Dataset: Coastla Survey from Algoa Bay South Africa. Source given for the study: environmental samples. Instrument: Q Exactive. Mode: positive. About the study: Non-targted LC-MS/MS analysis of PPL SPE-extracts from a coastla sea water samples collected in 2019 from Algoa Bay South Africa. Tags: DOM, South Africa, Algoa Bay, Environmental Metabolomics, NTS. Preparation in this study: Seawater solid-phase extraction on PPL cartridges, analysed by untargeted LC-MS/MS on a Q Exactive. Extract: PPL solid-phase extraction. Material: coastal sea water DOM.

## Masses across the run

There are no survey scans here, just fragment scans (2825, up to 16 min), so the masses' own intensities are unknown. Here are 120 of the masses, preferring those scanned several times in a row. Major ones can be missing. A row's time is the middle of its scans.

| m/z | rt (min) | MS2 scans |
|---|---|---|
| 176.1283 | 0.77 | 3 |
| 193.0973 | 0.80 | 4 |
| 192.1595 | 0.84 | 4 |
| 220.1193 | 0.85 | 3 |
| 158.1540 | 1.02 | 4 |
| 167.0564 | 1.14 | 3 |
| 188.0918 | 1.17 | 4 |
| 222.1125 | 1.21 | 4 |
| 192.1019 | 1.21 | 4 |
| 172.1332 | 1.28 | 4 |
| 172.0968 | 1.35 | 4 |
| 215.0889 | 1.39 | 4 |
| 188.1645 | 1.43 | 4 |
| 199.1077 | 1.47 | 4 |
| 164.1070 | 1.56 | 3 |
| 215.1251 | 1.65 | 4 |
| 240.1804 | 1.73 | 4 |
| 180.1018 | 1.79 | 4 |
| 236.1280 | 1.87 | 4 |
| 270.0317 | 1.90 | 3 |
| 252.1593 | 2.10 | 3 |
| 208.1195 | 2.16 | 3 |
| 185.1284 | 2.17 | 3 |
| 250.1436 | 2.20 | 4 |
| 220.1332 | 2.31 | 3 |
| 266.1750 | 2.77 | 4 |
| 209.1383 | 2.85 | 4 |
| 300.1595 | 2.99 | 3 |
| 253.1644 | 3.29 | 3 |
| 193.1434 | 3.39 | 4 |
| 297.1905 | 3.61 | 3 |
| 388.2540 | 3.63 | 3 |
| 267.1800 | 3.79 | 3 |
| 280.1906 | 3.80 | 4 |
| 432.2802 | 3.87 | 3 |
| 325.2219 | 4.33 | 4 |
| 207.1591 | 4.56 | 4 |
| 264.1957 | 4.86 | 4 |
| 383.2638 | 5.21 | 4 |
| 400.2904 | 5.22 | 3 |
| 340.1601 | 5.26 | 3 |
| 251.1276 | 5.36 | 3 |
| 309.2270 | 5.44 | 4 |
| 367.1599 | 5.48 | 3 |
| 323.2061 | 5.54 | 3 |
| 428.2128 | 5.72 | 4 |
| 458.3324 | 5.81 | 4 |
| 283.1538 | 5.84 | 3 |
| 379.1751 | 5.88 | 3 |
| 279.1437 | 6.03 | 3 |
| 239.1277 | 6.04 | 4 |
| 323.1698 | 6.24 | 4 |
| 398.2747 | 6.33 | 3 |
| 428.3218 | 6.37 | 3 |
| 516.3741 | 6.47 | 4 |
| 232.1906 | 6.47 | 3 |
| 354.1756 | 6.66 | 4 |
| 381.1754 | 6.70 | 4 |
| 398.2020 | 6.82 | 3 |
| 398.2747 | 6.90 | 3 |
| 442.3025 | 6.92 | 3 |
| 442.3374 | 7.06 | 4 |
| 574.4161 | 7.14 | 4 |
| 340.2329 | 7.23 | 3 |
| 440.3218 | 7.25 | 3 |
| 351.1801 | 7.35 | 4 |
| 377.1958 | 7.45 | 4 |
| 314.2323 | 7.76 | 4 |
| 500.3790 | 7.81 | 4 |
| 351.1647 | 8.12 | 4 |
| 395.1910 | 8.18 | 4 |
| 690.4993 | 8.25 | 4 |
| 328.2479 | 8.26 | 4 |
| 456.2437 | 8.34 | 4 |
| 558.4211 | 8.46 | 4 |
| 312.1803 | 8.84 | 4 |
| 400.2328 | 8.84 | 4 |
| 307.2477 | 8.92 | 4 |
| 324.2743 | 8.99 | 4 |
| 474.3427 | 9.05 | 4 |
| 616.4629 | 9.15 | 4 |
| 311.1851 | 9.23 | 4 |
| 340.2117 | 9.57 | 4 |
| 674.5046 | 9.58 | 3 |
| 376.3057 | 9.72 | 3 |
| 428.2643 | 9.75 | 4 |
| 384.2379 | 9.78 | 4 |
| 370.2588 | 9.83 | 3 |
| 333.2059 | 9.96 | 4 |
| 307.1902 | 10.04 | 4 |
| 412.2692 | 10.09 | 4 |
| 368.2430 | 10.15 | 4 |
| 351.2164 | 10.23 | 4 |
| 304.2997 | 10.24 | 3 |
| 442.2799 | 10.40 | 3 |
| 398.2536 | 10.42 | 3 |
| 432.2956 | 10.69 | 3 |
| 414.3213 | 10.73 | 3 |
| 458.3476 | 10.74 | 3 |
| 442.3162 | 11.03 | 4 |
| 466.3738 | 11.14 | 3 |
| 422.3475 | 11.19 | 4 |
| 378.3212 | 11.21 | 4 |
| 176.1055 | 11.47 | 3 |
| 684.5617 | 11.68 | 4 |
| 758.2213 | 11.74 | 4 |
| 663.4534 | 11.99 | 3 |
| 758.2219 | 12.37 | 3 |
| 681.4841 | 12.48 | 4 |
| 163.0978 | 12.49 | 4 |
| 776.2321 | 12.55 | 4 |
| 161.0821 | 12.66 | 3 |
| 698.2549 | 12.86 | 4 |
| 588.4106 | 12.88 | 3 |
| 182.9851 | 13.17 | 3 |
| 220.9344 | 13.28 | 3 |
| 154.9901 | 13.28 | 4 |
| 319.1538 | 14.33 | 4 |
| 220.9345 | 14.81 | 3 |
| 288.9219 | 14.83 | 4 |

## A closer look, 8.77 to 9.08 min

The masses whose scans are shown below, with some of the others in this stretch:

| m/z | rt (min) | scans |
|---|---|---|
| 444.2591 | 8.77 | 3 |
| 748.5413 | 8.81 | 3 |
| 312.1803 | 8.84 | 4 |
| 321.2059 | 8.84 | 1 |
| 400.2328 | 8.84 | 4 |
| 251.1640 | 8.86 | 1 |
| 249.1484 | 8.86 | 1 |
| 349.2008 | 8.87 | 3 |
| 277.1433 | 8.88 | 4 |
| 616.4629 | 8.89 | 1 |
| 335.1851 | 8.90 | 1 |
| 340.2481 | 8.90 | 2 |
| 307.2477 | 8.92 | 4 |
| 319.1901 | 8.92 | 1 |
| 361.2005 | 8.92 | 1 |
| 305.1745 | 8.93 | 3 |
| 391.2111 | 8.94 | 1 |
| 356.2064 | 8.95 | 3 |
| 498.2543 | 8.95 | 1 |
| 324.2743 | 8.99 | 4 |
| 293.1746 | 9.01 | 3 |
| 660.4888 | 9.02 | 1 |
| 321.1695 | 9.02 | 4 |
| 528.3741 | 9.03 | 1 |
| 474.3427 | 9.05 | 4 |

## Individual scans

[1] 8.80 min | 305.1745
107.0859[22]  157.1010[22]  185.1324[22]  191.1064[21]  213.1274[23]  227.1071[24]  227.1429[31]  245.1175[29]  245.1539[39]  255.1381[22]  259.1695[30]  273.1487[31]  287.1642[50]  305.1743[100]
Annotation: Composition C18H25O4+; not identified further. Estimated probability 1.00.
Peak formulas, by exact mass: 107.0859 C8H11+; 157.1010 C12H13+; 185.1324 C14H17+; 191.1064 C12H15O2+; 213.1274 C15H17O+ loss of C3H8O3; 227.1071 C15H15O2+; 227.1429 C16H19O+ loss of C2H6O3; 245.1175 C15H17O3+ loss of C3H8O; 245.1539 C16H21O2+ loss of C2H4O2; 255.1381 C17H19O2+; 259.1695 C17H23O2+ loss of CH2O2; 273.1487 C17H21O3+ loss of CH4O; 287.1642 C18H23O3+ loss of H2O; 305.1743 C18H25O4+ precursor

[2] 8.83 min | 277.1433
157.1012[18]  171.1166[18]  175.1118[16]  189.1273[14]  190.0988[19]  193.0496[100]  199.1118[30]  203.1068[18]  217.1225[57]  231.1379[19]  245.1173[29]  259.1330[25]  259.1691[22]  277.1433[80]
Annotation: Composition C16H21O4+; not identified further. Estimated probability 0.99.
Peak formulas, by exact mass: 157.1012 C12H13+; 171.1166 C13H15+; 175.1118 C12H15O+; 189.1273 C13H17O+ loss of C3H4O3; 190.0988 C12H14O2+•; 193.0496 C10H9O4+ loss of C6H12; 199.1118 C14H15O+ loss of C2H6O3; 203.1068 C13H15O2+ loss of C3H6O2; 217.1225 C14H17O2+ loss of C2H4O2; 231.1379 C15H19O2+ loss of CH2O2; 245.1173 C15H17O3+ loss of CH4O; 259.1330 C16H19O3+ loss of H2O; 277.1433 C16H21O4+ precursor

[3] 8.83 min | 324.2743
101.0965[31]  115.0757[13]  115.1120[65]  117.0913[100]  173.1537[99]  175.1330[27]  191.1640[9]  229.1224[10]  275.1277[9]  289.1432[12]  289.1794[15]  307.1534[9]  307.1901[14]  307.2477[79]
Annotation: Ion C16H38NO5+, likely [M+NH4]+ of C16H34O5; structure open. Estimated probability 0.94.
Peak formulas, by exact mass: 101.0965 C6H13O+; 115.0757 C6H11O2+; 115.1120 C7H15O+; 117.0913 C6H13O2+; 173.1537 C10H21O2+; 175.1330 C9H19O3+; 191.1640 C10H23O3+; 307.2477 C16H35O5+ loss of NH3
Chance of each structure for C16H34O5 [M+NH4]+: CCCCOCC(C)OCC(C)OCC(C)OCC(C)O: 0.45; 3-[3-[3-(3-butoxypropoxy)propoxy]propoxy]propan-1-ol, CCCCOCCCOCCCOCCCOCCCO: 0.16; 2-[2-[2-(2-butoxypropoxy)propoxy]propoxy]propan-1-ol, CCCCOC(C)COC(C)COC(C)COC(C)CO: 0.04; none of these: 0.35

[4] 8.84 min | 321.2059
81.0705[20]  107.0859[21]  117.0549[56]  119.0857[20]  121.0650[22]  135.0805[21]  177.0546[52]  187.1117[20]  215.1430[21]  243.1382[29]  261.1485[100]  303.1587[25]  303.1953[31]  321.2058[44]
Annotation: Composition C19H29O4+; not identified further. Estimated probability 0.97.
Peak formulas, by exact mass: 81.0705 C6H9+; 107.0859 C8H11+; 117.0549 C5H9O3+; 119.0857 C9H11+; 121.0650 C8H9O+; 177.0546 C10H9O3+; 187.1117 C13H15O+; 215.1430 C15H19O+; 243.1382 C16H19O2+; 261.1485 C16H21O3+ loss of C3H8O; 303.1953 C19H27O3+ loss of H2O; 321.2058 C19H29O4+ precursor

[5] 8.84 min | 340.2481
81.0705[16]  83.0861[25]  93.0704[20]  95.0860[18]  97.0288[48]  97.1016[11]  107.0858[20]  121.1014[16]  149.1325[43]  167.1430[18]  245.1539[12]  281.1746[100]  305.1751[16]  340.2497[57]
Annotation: Composition C19H34NO4+; not identified further. Estimated probability 0.99.
Peak formulas, by exact mass: 81.0705 C6H9+; 83.0861 C6H11+; 93.0704 C7H9+; 95.0860 C7H11+; 97.0288 C5H5O2+; 97.1016 C7H13+; 107.0858 C8H11+; 149.1325 C11H17+; 167.1430 C11H19O+; 245.1539 C16H21O2+; 281.1746 C16H25O4+ loss of C3H9N; 340.2497 C19H34NO4+ precursor

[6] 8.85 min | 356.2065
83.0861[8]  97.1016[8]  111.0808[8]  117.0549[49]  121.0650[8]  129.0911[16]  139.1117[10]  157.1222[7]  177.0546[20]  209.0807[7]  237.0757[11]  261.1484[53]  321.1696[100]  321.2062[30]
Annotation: Ion C18H30NO6+, likely [M+NH4]+ of C18H26O6; structure open. Estimated probability 0.98.
Peak formulas, by exact mass: 83.0861 C6H11+; 97.1016 C7H13+; 111.0808 C7H11O+; 117.0549 C5H9O3+; 121.0650 C8H9O+; 129.0911 C7H13O2+; 139.1117 C9H15O+; 157.1222 C9H17O2+; 177.0546 C10H9O3+; 209.0807 C11H13O4+; 261.1484 C16H21O3+; 321.1696 C18H25O5+ loss of H2O + NH3

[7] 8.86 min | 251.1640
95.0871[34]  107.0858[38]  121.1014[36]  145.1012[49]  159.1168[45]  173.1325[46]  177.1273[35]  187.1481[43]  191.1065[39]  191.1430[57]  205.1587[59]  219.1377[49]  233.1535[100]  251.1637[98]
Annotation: Ion C15H23O3+, likely [M+H]+ of C15H22O3; structure open. Estimated probability 0.88.
Peak formulas, by exact mass: 107.0858 C8H11+; 145.1012 C11H13+; 159.1168 C12H15+ loss of C3H8O3; 173.1325 C13H17+ loss of C2H6O3; 177.1273 C12H17O+ loss of C3H6O2; 187.1481 C14H19+ loss of CH2O2 + H2O; 191.1065 C12H15O2+ loss of C3H8O; 191.1430 C13H19O+ loss of C2H4O2; 205.1587 C14H21O+ loss of CH2O2; 219.1377 C14H19O2+ loss of CH4O; 233.1535 C15H21O2+ loss of H2O; 251.1637 C15H23O3+ precursor

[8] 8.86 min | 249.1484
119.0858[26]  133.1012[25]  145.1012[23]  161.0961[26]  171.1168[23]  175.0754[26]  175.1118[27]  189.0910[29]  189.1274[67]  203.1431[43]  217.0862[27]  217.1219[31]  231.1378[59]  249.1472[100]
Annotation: Composition C15H21O3+; not identified further. Estimated probability 1.00.
Peak formulas, by exact mass: 119.0858 C9H11+; 145.1012 C11H13+; 161.0961 C11H13O+ loss of C4H8O2; 171.1168 C13H15+ loss of C2H6O3; 175.0754 C11H11O2+ loss of C4H10O; 175.1118 C12H15O+ loss of C3H6O2; 189.0910 C12H13O2+ loss of C3H8O; 189.1274 C13H17O+ loss of C2H4O2; 203.1431 C14H19O+ loss of CH2O2; 217.1219 C14H17O2+ loss of CH4O; 231.1378 C15H19O2+ loss of H2O; 249.1472 C15H21O3+ precursor

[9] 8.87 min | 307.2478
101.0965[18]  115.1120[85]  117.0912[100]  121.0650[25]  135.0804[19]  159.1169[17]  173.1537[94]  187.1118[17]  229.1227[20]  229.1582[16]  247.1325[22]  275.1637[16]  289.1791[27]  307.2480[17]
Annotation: Elutes with scan 3, and together they fit one molecule, C16H34O5, as [M+NH4]+ there and [M+H]+ here. The ion is then C16H35O5+.
Peak formulas, by exact mass: 101.0965 C6H13O+; 115.1120 C7H15O+; 117.0912 C6H13O2+; 121.0650 C8H9O+; 159.1169 C12H15+; 173.1537 C10H21O2+; 307.2480 C16H35O5+ precursor
Chance of each structure for C16H34O5 [M+H]+: CCCCOCC(C)OCC(C)OCC(C)OCC(C)O: 0.09; 2-[2-[2-(2-butoxypropoxy)propoxy]propoxy]propan-1-ol, CCCCOC(C)COC(C)COC(C)COC(C)CO: 0.04; none of these: 0.87

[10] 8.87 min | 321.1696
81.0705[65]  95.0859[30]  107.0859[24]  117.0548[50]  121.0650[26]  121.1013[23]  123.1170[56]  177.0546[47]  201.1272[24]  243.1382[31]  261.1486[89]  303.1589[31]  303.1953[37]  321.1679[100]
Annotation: Composition C18H25O5+; not identified further. Estimated probability 0.99.
Peak formulas, by exact mass: 81.0705 C6H9+; 95.0859 C7H11+; 107.0859 C8H11+; 117.0548 C5H9O3+; 121.0650 C8H9O+; 123.1170 C9H15+; 177.0546 C10H9O3+; 201.1272 C14H17O+; 243.1382 C16H19O2+ loss of C2H6O3; 261.1486 C16H21O3+ loss of C2H4O2; 303.1589 C18H23O4+ loss of H2O; 321.1679 C18H25O5+ precursor

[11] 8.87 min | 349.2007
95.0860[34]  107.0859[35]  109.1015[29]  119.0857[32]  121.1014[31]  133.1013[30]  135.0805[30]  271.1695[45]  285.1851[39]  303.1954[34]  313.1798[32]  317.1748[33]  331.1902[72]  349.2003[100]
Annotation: Composition C20H29O5+; not identified further. Estimated probability 1.00.
Peak formulas, by exact mass: 95.0860 C7H11+; 107.0859 C8H11+; 109.1015 C8H13+; 119.0857 C9H11+; 271.1695 C18H23O2+ loss of C2H6O3; 285.1851 C19H25O2+ loss of CH2O2 + H2O; 303.1954 C19H27O3+ loss of CH2O2; 313.1798 C20H25O3+ loss of 2 H2O; 317.1748 C19H25O4+ loss of CH4O; 331.1902 C20H27O4+ loss of H2O; 349.2003 C20H29O5+ precursor

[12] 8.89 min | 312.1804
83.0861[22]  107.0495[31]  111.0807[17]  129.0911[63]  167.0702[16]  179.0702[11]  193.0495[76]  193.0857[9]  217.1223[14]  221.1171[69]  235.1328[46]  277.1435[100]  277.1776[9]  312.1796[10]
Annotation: Ion C16H26NO5+, likely [M+NH4]+ of C16H22O5; structure open. Estimated probability 0.90.
Peak formulas, by exact mass: 83.0861 C6H11+; 107.0495 C7H7O+; 111.0807 C7H11O+; 129.0911 C7H13O2+; 167.0702 C9H11O3+; 179.0702 C10H11O3+; 193.0857 C11H13O3+; 217.1223 C14H17O2+; 221.1171 C13H17O3+ loss of C3H9NO2; 235.1328 C14H19O3+ loss of C2H7NO2; 277.1435 C16H21O4+ loss of H2O + NH3; 312.1796 C16H26NO5+ precursor

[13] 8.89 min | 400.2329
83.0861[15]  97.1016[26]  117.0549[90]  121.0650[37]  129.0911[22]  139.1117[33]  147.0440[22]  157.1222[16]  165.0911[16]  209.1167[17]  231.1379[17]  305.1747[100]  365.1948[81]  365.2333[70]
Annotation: Ion C20H34NO7+, likely [M+NH4]+ of C20H30O7; structure open. Estimated probability 0.85.
Peak formulas, by exact mass: 83.0861 C6H11+; 97.1016 C7H13+; 117.0549 C5H9O3+; 121.0650 C8H9O+; 129.0911 C7H13O2+; 139.1117 C9H15O+; 147.0440 C9H7O2+; 157.1222 C9H17O2+; 165.0911 C10H13O2+; 209.1167 C12H17O3+; 305.1747 C18H25O4+

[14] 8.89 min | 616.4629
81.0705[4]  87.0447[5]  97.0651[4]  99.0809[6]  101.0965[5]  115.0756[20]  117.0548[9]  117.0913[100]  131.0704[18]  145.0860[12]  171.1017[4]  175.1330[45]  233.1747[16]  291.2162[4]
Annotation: PPG (10), CC(O)COC(C)COC(C)COC(C)COC(C)COC(C)COC(C)COC(C)COC(C)COC(C)CO or a close isomer (C30H62O11, [M+NH4]+). Estimated probability 0.91. Class: Organooxygen compounds.
Peak formulas, by exact mass: 87.0447 C4H7O2+; 97.0651 C6H9O+; 99.0809 C6H11O+; 101.0965 C6H13O+; 115.0756 C6H11O2+; 117.0548 C5H9O3+; 117.0913 C6H13O2+; 131.0704 C6H11O3+; 145.0860 C7H13O3+; 175.1330 C9H19O3+; 233.1747 C12H25O4+; 291.2162 C15H31O5+
Chance of each structure for C30H62O11 [M+NH4]+: PPG (10), CC(O)COC(C)COC(C)COC(C)COC(C)COC(C)COC(C)COC(C)COC(C)COC(C)CO: 0.46; CC(O)COC(C)COC(C)COC(C)COC(C)COCC(C)OCC(C)OCC(C)OCC(C)OCC(C)O: 0.10; none of these: 0.44

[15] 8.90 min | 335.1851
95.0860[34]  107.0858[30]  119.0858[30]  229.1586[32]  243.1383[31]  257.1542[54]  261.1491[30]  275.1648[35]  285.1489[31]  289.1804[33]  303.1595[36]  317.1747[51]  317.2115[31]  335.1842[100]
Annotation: Composition C19H27O5+; not identified further. Estimated probability 1.00.
Peak formulas, by exact mass: 95.0860 C7H11+; 107.0858 C8H11+; 119.0858 C9H11+; 229.1586 C16H21O+; 243.1383 C16H19O2+ loss of C3H8O3; 257.1542 C17H21O2+ loss of C2H6O3; 261.1491 C16H21O3+ loss of C3H6O2; 275.1648 C17H23O3+ loss of C2H4O2; 285.1489 C18H21O3+; 289.1804 C18H25O3+ loss of CH2O2; 303.1595 C18H23O4+ loss of CH4O; 317.1747 C19H25O4+ loss of H2O; 335.1842 C19H27O5+ precursor

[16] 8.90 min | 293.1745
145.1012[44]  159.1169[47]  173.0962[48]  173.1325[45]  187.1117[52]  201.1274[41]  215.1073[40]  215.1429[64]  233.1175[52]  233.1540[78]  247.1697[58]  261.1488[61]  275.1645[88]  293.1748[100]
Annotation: Level 3: related to the [M+H]+ ion of parthenolide, C=C1C(=O)OC2C1CCC(C)=CCCC1(C)OC21, with +C2H4O (+44.0262 Da). (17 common, 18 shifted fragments) So [M+H]+ of C17H24O4. The link is tentative.
Peak formulas, by exact mass: 145.1012 C11H13+; 159.1169 C12H15+; 173.0962 C12H13O+; 187.1117 C13H15O+; 201.1274 C14H17O+ loss of C3H8O3; 215.1073 C14H15O2+; 215.1429 C15H19O+ loss of C2H6O3; 233.1175 C14H17O3+ loss of C3H8O; 233.1540 C15H21O2+ loss of C2H4O2; 247.1697 C16H23O2+ loss of CH2O2; 275.1645 C17H23O3+ loss of H2O; 293.1748 C17H25O4+ precursor

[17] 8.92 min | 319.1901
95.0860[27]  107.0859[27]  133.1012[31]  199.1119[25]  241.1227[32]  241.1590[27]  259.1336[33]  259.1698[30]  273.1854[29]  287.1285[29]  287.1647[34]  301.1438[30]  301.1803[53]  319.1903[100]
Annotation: Composition C19H27O4+; not identified further. Estimated probability 1.00.
Peak formulas, by exact mass: 95.0860 C7H11+; 107.0859 C8H11+; 199.1119 C14H15O+; 241.1227 C16H17O2+; 241.1590 C17H21O+ loss of C2H6O3; 259.1336 C16H19O3+ loss of C3H8O; 259.1698 C17H23O2+ loss of C2H4O2; 273.1854 C18H25O2+ loss of CH2O2; 287.1647 C18H23O3+ loss of CH4O; 301.1803 C19H25O3+ loss of H2O; 319.1903 C19H27O4+ precursor

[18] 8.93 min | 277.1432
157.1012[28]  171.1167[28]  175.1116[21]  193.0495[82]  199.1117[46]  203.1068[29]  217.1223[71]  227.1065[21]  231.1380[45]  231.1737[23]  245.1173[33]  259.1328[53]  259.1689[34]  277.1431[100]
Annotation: Composition C16H21O4+; not identified further. Estimated probability 1.00.
Peak formulas, by exact mass: 157.1012 C12H13+; 171.1167 C13H15+; 175.1116 C12H15O+; 193.0495 C10H9O4+ loss of C6H12; 199.1117 C14H15O+ loss of C2H6O3; 203.1068 C13H15O2+ loss of C3H6O2; 217.1223 C14H17O2+ loss of C2H4O2; 227.1065 C15H15O2+; 231.1380 C15H19O2+ loss of CH2O2; 245.1173 C15H17O3+ loss of CH4O; 259.1328 C16H19O3+ loss of H2O; 277.1431 C16H21O4+ precursor

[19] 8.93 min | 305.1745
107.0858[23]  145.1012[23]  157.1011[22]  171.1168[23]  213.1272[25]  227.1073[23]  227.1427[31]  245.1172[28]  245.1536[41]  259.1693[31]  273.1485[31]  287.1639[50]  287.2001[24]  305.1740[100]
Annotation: Composition C18H25O4+; not identified further. Estimated probability 1.00.
Peak formulas, by exact mass: 107.0858 C8H11+; 145.1012 C11H13+; 157.1011 C12H13+; 171.1168 C13H15+; 213.1272 C15H17O+ loss of C3H8O3; 227.1073 C15H15O2+; 227.1427 C16H19O+ loss of C2H6O3; 245.1172 C15H17O3+ loss of C3H8O; 245.1536 C16H21O2+ loss of C2H4O2; 259.1693 C17H23O2+ loss of CH2O2; 273.1485 C17H21O3+ loss of CH4O; 287.1639 C18H23O3+ loss of H2O; 305.1740 C18H25O4+ precursor

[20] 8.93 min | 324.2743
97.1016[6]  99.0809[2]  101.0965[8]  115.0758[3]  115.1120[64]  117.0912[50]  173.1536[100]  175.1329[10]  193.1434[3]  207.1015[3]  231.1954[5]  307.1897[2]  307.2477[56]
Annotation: Ion C16H38NO5+, likely [M+NH4]+ of C16H34O5; structure open. Estimated probability 0.99.
Peak formulas, by exact mass: 97.1016 C7H13+; 101.0965 C6H13O+; 115.1120 C7H15O+; 117.0912 C6H13O2+; 173.1536 C10H21O2+; 175.1329 C9H19O3+; 231.1954 C13H27O3+; 307.2477 C16H35O5+ loss of NH3
Chance of each structure for C16H34O5 [M+NH4]+: CCCCOCC(C)OCC(C)OCC(C)OCC(C)O: 0.45; 3-[3-[3-(3-butoxypropoxy)propoxy]propoxy]propan-1-ol, CCCCOCCCOCCCOCCCOCCCO: 0.16; 2-[2-[2-(2-butoxypropoxy)propoxy]propoxy]propan-1-ol, CCCCOC(C)COC(C)COC(C)COC(C)CO: 0.04; none of these: 0.35

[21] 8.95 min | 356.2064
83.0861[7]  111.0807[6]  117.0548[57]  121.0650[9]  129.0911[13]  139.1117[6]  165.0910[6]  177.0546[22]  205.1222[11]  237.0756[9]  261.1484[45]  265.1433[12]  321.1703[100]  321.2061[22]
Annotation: Composition C18H30NO6+; not identified further. Estimated probability 1.00.
Peak formulas, by exact mass: 83.0861 C6H11+; 111.0807 C7H11O+; 117.0548 C5H9O3+; 121.0650 C8H9O+; 129.0911 C7H13O2+; 139.1117 C9H15O+; 165.0910 C10H13O2+; 177.0546 C10H9O3+; 205.1222 C13H17O2+; 261.1484 C16H21O3+; 265.1433 C15H21O4+ loss of C3H9NO2; 321.1703 C18H25O5+ loss of H2O + NH3

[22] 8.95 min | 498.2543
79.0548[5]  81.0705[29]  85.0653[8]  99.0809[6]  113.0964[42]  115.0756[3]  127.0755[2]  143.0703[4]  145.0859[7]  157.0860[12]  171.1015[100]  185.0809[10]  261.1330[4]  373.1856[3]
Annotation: Ion C21H40NO12+, likely [M+NH4]+ of C21H36O12; structure open. Estimated probability 0.97.
Peak formulas, by exact mass: 79.0548 C6H7+; 81.0705 C6H9+; 85.0653 C5H9O+; 99.0809 C6H11O+; 113.0964 C7H13O+; 143.0703 C7H11O3+; 145.0859 C7H13O3+; 157.0860 C8H13O3+; 171.1015 C9H15O3+; 185.0809 C9H13O4+; 261.1330 C12H21O6+

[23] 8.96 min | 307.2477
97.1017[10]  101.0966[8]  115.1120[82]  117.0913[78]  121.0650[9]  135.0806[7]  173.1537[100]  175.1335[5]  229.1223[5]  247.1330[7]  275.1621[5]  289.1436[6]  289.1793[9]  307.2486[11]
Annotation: Appears at about the same time as scan 3, and together they fit one molecule, C16H34O5, as [M+NH4]+ there and [M+H]+ here. So this ion is probably C16H35O5+.
Peak formulas, by exact mass: 97.1017 C7H13+; 101.0966 C6H13O+; 115.1120 C7H15O+; 117.0913 C6H13O2+; 121.0650 C8H9O+; 173.1537 C10H21O2+; 175.1335 C9H19O3+; 307.2486 C16H35O5+ precursor
Chance of each structure for C16H34O5 [M+H]+: CCCCOCC(C)OCC(C)OCC(C)OCC(C)O: 0.09; 2-[2-[2-(2-butoxypropoxy)propoxy]propoxy]propan-1-ol, CCCCOC(C)COC(C)COC(C)COC(C)CO: 0.04; none of these: 0.87

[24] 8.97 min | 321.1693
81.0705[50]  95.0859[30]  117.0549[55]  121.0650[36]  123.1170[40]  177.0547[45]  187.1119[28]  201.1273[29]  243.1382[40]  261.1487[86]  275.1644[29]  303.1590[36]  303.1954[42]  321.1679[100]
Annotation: Composition C18H25O5+; not identified further. Estimated probability 0.93.
Peak formulas, by exact mass: 81.0705 C6H9+; 95.0859 C7H11+; 117.0549 C5H9O3+; 121.0650 C8H9O+; 123.1170 C9H15+; 177.0547 C10H9O3+; 187.1119 C13H15O+; 201.1273 C14H17O+; 243.1382 C16H19O2+ loss of C2H6O3; 261.1487 C16H21O3+ loss of C2H4O2; 275.1644 C17H23O3+ loss of CH2O2; 303.1590 C18H23O4+ loss of H2O; 321.1679 C18H25O5+ precursor

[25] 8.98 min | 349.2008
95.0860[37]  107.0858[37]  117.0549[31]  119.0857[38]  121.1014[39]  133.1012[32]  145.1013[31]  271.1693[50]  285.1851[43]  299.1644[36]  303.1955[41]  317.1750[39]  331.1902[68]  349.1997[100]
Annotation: Composition C20H29O5+; not identified further. Estimated probability 1.00.
Peak formulas, by exact mass: 95.0860 C7H11+; 107.0858 C8H11+; 117.0549 C5H9O3+; 119.0857 C9H11+; 145.1013 C11H13+; 271.1693 C18H23O2+ loss of C2H6O3; 285.1851 C19H25O2+ loss of CH2O2 + H2O; 299.1644 C19H23O3+; 303.1955 C19H27O3+ loss of CH2O2; 317.1750 C19H25O4+ loss of CH4O; 331.1902 C20H27O4+ loss of H2O; 349.1997 C20H29O5+ precursor

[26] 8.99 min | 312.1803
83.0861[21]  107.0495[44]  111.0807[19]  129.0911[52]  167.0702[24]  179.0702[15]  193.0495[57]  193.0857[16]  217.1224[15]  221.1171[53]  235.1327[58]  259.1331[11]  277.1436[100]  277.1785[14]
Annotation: Ion C16H26NO5+, likely [M+NH4]+ of C16H22O5; structure open. Estimated probability 0.90.
Peak formulas, by exact mass: 83.0861 C6H11+; 107.0495 C7H7O+; 111.0807 C7H11O+; 129.0911 C7H13O2+; 167.0702 C9H11O3+; 179.0702 C10H11O3+; 193.0857 C11H13O3+; 217.1224 C14H17O2+; 221.1171 C13H17O3+ loss of C3H9NO2; 235.1327 C14H19O3+ loss of C2H7NO2; 259.1331 C16H19O3+ loss of 2 H2O + NH3; 277.1436 C16H21O4+ loss of H2O + NH3

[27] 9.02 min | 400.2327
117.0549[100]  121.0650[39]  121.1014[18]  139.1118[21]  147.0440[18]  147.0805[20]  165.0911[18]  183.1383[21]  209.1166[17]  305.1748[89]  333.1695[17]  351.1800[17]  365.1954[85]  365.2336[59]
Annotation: Ion C20H34NO7+, likely [M+NH4]+ of C20H30O7; structure open. Estimated probability 0.86.
Peak formulas, by exact mass: 117.0549 C5H9O3+; 121.0650 C8H9O+; 139.1118 C9H15O+; 147.0440 C9H7O2+; 147.0805 C10H11O+; 165.0911 C10H13O2+; 183.1383 C11H19O2+; 209.1166 C12H17O3+; 305.1748 C18H25O4+; 333.1695 C19H25O5+; 351.1800 C19H27O6+; 365.1954 C20H29O6+ loss of H2O + NH3

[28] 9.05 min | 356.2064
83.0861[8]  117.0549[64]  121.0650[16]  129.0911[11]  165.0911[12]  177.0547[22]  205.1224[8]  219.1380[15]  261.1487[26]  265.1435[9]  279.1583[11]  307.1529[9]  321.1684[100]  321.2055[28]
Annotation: Ion C18H30NO6+, likely [M+NH4]+ of C18H26O6; structure open. Estimated probability 0.98.
Peak formulas, by exact mass: 83.0861 C6H11+; 117.0549 C5H9O3+; 121.0650 C8H9O+; 129.0911 C7H13O2+; 165.0911 C10H13O2+; 177.0547 C10H9O3+; 205.1224 C13H17O2+; 219.1380 C14H19O2+; 261.1487 C16H21O3+; 265.1435 C15H21O4+ loss of C3H9NO2; 279.1583 C16H23O4+ loss of C2H7NO2

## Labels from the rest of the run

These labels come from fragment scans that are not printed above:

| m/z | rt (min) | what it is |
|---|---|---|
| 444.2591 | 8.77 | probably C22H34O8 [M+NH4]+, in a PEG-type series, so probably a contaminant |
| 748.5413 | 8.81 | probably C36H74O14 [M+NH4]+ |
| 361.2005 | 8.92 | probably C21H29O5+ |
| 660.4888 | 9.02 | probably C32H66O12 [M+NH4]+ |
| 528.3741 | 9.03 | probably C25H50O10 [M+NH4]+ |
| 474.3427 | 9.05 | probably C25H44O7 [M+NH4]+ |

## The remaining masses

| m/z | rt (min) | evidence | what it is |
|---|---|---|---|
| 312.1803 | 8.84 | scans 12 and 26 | probably C16H22O5 [M+NH4]+, in a PEG-type series, so probably a contaminant |
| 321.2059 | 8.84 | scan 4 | C19H29O4+ |
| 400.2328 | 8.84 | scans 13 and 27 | probably C20H30O7 [M+NH4]+, in a PEG-type series, so probably a contaminant |
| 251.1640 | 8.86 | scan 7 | probably C15H22O3 [M+H]+ |
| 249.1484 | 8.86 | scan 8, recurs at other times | C15H21O3+ (perhaps background, or a peak's tail) |
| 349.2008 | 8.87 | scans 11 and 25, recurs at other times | C20H29O5+ (perhaps background, or a peak's tail) |
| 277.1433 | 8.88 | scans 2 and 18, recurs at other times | C16H21O4+ (perhaps background, or a peak's tail) |
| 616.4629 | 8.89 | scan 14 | PPG (10) or an isomer, C30H62O11 [M+NH4]+, usually a lab contaminant |
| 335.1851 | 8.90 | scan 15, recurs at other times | C19H27O5+ (perhaps background, or a peak's tail) |
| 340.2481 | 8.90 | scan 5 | C19H34NO4+ |
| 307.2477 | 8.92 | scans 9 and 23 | probably C16H34O5 [M+H]+ |
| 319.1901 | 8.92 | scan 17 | C19H27O4+ |
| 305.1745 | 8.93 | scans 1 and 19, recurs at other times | C18H25O4+ (perhaps background, or a peak's tail) |
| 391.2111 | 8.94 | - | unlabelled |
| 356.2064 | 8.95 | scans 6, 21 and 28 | probably C18H26O6 [M+NH4]+, in a PEG-type series, so probably a contaminant |
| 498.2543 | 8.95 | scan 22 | probably C21H36O12 [M+NH4]+ |
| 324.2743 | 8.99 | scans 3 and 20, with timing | probably [M+NH4]+ of the molecule that gives 307.2477 (C16H34O5) |
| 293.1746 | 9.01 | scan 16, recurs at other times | probably C17H24O4 [M+H]+ (perhaps background, or a peak's tail) |
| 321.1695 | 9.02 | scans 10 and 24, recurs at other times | C18H25O5+ (perhaps background, or a peak's tail) |

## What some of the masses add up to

- At 8.92 min, 2 masses probably come from one molecule, C16H34O5: 307.2477 [M+H]+ and 324.2743 [M+NH4]+.